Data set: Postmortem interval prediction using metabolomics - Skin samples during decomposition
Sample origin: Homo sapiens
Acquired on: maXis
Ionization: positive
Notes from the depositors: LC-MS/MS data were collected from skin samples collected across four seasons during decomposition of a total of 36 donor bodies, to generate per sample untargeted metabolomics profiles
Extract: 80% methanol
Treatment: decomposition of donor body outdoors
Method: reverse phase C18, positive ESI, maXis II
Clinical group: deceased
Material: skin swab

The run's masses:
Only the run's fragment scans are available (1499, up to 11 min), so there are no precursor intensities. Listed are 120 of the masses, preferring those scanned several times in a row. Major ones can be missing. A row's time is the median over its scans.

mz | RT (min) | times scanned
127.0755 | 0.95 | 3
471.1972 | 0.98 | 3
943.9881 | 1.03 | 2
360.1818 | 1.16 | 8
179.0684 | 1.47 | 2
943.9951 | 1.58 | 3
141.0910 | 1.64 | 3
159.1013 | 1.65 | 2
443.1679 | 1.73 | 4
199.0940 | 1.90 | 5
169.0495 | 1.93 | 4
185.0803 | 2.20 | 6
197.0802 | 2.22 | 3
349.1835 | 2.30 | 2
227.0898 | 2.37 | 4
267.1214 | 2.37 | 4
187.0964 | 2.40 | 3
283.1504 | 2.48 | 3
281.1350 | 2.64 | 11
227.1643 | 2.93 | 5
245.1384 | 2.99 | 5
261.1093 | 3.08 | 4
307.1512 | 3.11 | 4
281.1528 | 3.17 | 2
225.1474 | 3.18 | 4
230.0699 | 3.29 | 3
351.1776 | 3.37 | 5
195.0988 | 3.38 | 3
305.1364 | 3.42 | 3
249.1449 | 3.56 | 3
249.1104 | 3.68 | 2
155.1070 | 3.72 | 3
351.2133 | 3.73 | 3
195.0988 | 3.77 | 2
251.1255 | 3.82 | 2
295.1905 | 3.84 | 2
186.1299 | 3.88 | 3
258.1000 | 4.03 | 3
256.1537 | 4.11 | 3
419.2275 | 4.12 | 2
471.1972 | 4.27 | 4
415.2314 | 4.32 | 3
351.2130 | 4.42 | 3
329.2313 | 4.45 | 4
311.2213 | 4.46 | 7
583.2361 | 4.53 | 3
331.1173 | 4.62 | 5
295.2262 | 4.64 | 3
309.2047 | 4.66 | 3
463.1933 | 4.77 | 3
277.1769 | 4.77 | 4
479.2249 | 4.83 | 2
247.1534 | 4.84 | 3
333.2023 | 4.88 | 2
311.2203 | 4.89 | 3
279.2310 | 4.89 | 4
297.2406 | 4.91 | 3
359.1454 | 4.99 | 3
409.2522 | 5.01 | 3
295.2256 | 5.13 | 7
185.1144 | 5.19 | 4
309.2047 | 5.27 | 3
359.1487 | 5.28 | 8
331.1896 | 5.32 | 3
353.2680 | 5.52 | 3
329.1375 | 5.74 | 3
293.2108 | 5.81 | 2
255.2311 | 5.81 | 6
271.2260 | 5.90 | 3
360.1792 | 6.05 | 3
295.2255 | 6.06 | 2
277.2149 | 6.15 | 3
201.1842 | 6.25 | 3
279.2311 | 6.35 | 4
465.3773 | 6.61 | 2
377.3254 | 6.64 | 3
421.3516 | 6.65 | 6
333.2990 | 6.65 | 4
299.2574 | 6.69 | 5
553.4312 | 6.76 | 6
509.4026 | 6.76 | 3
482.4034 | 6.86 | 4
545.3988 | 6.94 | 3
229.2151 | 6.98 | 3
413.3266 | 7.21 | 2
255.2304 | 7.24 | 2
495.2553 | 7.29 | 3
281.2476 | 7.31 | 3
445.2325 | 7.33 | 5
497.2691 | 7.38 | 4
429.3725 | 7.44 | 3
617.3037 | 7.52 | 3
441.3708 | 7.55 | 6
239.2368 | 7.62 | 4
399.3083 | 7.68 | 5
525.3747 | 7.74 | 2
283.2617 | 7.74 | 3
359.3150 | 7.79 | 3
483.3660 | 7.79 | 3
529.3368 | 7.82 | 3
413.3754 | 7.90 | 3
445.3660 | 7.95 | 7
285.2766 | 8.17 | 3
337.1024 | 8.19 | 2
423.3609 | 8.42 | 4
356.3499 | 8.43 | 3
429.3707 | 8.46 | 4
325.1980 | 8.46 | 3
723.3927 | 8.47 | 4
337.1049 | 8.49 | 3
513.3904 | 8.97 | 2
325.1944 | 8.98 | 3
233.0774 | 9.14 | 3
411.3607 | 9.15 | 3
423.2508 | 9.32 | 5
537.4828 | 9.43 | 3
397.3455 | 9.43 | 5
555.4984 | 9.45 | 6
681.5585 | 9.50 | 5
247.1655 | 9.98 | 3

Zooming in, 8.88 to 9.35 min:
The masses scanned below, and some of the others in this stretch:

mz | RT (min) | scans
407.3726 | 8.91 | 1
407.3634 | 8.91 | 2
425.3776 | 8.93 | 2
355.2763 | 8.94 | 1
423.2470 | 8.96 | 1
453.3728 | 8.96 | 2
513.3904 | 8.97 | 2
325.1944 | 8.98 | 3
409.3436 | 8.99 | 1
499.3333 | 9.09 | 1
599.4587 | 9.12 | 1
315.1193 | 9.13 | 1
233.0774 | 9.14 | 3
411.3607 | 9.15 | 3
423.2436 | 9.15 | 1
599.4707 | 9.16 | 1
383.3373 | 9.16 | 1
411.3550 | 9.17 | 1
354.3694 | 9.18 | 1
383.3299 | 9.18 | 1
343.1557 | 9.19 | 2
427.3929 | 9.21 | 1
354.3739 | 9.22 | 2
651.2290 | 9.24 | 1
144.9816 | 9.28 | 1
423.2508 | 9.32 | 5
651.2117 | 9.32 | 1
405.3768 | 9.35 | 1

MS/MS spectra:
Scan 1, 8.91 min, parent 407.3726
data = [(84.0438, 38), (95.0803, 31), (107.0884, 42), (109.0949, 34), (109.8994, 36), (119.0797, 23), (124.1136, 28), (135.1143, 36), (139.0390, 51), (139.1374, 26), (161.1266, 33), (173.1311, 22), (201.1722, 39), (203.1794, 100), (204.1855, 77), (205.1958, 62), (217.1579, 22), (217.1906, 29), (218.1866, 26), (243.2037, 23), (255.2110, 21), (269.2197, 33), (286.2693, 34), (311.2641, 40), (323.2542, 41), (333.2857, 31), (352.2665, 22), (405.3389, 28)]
Low-mass fragments fit 124.1136 C8H14N+.

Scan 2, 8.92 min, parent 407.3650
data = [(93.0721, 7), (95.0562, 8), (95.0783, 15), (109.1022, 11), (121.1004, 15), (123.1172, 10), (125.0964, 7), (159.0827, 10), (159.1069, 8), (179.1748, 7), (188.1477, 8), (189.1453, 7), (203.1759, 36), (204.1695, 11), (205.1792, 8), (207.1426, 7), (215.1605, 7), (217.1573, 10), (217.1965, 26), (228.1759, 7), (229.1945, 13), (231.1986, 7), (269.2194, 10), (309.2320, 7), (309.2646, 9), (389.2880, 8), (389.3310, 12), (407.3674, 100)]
Ion formula probably C30H47+. A better scan would help confirm this.

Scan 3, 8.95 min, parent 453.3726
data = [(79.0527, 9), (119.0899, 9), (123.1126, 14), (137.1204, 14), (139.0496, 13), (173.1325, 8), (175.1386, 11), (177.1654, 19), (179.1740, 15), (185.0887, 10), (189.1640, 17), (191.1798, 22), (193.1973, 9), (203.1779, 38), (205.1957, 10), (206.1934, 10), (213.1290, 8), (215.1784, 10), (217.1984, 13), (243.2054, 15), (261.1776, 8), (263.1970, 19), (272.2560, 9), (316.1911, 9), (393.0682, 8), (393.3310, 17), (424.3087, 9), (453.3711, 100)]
Ion formula probably C31H49O2+.

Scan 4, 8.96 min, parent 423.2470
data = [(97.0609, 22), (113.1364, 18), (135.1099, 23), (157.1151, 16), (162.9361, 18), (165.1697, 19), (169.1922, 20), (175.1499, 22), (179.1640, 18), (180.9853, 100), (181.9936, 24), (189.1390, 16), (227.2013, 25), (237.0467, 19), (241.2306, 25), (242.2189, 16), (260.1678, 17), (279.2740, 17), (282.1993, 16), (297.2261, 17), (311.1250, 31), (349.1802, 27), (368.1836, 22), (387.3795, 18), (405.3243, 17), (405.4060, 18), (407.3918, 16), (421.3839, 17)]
Ion formula probably C20H40O7P+. A better scan would help confirm this.

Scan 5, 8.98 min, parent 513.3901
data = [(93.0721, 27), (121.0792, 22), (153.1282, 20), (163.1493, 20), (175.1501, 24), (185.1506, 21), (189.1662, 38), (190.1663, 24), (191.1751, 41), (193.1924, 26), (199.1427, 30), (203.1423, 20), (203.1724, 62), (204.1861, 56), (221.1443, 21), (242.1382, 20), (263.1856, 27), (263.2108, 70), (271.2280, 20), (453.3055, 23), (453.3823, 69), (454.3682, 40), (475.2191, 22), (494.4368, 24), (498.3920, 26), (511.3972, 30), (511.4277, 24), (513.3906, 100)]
Ion formula probably C33H53O4+. A better scan would help confirm this. Some main peaks are unassigned, so the spectrum may be mixed.

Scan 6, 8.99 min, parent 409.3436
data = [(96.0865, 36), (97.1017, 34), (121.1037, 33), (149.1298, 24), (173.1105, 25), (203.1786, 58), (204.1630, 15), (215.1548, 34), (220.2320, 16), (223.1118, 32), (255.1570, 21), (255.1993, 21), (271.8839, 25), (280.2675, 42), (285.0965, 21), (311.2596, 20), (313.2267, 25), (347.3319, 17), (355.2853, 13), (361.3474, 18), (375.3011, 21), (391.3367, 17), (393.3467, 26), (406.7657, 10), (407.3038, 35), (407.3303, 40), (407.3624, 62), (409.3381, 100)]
Losses from the precursor: H2O to 391.3367. Low-mass fragments fit 97.1017 C7H13+.

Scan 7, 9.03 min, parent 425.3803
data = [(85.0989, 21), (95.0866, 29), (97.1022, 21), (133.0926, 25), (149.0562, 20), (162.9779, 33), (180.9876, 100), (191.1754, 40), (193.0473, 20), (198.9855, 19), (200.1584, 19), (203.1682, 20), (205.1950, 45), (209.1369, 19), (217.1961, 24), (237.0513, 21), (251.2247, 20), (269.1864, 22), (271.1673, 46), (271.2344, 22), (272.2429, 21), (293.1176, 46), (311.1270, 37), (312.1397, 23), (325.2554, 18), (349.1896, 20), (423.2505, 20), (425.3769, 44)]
Ion formula probably C30H49O+. A better scan would help confirm this. Some main peaks are unassigned, so the spectrum may be mixed.

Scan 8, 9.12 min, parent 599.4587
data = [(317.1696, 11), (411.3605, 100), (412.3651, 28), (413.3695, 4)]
Ion formula probably C38H63O5+. A better scan would help confirm this.
Candidates for C38H62O5 [M+H]+, with the chance of each:
  CCC(CCC(C)C1CCC2C3C(=O)C=C4CC(OC(=O)CCCCCCCC(=O)O)CCC4(C)C3CCC12C)C(C)C (in silico): 10%
  other: 90%
Peaks:
  411.3605 = C29H47O+

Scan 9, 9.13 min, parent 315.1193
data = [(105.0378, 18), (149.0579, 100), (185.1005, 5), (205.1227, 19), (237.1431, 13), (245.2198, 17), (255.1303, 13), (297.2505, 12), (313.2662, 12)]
Ion formula probably C18H19O5+. A better scan would help confirm this. Some main peaks are unassigned, so the spectrum may be mixed.

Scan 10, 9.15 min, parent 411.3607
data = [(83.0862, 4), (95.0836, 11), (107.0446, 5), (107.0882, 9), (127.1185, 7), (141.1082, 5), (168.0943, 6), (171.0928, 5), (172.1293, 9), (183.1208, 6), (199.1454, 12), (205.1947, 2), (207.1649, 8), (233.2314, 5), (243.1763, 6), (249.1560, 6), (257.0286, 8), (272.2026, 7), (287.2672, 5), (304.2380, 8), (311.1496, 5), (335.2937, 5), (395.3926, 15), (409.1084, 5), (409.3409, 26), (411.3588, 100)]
Ion formula probably C29H47O+. A better scan would help confirm this.

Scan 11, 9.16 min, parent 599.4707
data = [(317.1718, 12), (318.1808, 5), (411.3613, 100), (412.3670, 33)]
C38H63O5+; most likely C38H62O5 as [M+H]+. No structure assigned.
Candidates for C38H62O5 [M+H]+, with the chance of each:
  CCC(CCC(C)C1CCC2C3C(=O)C=C4CC(OC(=O)CCCCCCCC(=O)O)CCC4(C)C3CCC12C)C(C)C (in silico): 15%
  other: 85%
Peaks:
  317.1718 = C19H25O4+
  411.3613 = C29H47O+

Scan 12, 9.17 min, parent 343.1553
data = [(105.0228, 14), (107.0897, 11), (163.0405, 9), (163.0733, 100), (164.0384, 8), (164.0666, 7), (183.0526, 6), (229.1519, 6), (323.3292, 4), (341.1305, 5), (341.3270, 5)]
Ion formula C20H23O5+; adduct and structure open. A better scan would help confirm this. Some main peaks are unassigned, so the spectrum may be mixed.

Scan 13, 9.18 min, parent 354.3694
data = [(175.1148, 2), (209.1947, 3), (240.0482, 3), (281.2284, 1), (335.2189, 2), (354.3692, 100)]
Ion formula probably C23H48NO+. A better scan would help confirm this.

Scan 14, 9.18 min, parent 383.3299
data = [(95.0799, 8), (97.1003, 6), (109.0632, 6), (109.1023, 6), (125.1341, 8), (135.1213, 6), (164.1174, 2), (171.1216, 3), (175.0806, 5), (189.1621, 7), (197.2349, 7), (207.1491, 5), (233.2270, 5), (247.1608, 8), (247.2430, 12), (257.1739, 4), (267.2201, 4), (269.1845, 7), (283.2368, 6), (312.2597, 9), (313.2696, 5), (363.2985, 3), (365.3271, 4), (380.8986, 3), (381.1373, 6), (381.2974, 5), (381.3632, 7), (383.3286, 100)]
Low-mass fragments fit 125.1341 C9H17+, 109.1023 C8H13+, 97.1003 C7H13+.

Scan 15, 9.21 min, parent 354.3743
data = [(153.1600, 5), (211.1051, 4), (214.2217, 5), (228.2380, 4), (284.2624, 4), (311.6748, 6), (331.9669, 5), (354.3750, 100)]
Ion formula probably C23H48NO+. A better scan would help confirm this.

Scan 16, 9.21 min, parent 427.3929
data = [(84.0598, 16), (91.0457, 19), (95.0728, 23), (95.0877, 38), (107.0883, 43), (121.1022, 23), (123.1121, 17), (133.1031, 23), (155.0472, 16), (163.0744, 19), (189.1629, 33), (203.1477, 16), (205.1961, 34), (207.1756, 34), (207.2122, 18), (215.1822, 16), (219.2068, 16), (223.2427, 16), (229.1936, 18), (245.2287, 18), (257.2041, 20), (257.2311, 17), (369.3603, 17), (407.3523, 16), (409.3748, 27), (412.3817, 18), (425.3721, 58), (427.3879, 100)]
Low-mass fragments fit 121.1022 C9H13+.

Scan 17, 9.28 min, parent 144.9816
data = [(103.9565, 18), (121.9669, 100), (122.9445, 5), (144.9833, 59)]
Ion formula probably C5H2N2NaS+. A better scan would help confirm this. Some main peaks are unassigned, so the spectrum may be mixed.

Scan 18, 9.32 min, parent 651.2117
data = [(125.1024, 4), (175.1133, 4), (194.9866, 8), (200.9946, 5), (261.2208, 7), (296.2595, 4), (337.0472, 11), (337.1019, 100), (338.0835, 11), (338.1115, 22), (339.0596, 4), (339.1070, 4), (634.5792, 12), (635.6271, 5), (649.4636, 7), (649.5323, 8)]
Ion formula probably C36H36NaO10+. A better scan would help confirm this.
Peaks:
  175.1133 = C12H15O+
  339.0596 = C20H12NaO4+

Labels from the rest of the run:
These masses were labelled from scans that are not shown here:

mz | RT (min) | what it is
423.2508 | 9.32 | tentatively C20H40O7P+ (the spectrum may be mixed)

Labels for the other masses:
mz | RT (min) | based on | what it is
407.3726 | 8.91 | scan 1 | no label
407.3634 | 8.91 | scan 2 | tentatively C30H47+
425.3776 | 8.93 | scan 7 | tentatively C30H49O+ (the spectrum may be mixed)
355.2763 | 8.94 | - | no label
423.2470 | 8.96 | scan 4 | tentatively C20H40O7P+
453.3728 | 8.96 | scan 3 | tentatively C31H49O2+
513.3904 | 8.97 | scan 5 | tentatively C33H53O4+ (the spectrum may be mixed)
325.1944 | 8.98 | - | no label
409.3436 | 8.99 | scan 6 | no label
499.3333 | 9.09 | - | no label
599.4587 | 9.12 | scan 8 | tentatively C38H63O5+
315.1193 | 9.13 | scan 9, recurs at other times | tentatively C18H19O5+ (the spectrum may be mixed) (perhaps background, or a peak's tail)
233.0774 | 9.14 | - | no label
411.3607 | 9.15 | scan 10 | tentatively C29H47O+
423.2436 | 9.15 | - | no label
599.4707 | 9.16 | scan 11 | probably C38H62O5 [M+H]+
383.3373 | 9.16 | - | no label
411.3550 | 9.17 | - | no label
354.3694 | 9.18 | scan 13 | tentatively C23H48NO+
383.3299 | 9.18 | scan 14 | no label
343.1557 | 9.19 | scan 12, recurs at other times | probably C20H23O5+ (the spectrum may be mixed) (perhaps background, or a peak's tail)
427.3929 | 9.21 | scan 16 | no label
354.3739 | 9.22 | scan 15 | tentatively C23H48NO+
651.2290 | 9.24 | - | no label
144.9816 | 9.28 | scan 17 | tentatively C5H2N2NaS+ (the spectrum may be mixed)
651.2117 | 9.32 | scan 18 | tentatively C36H36NaO10+
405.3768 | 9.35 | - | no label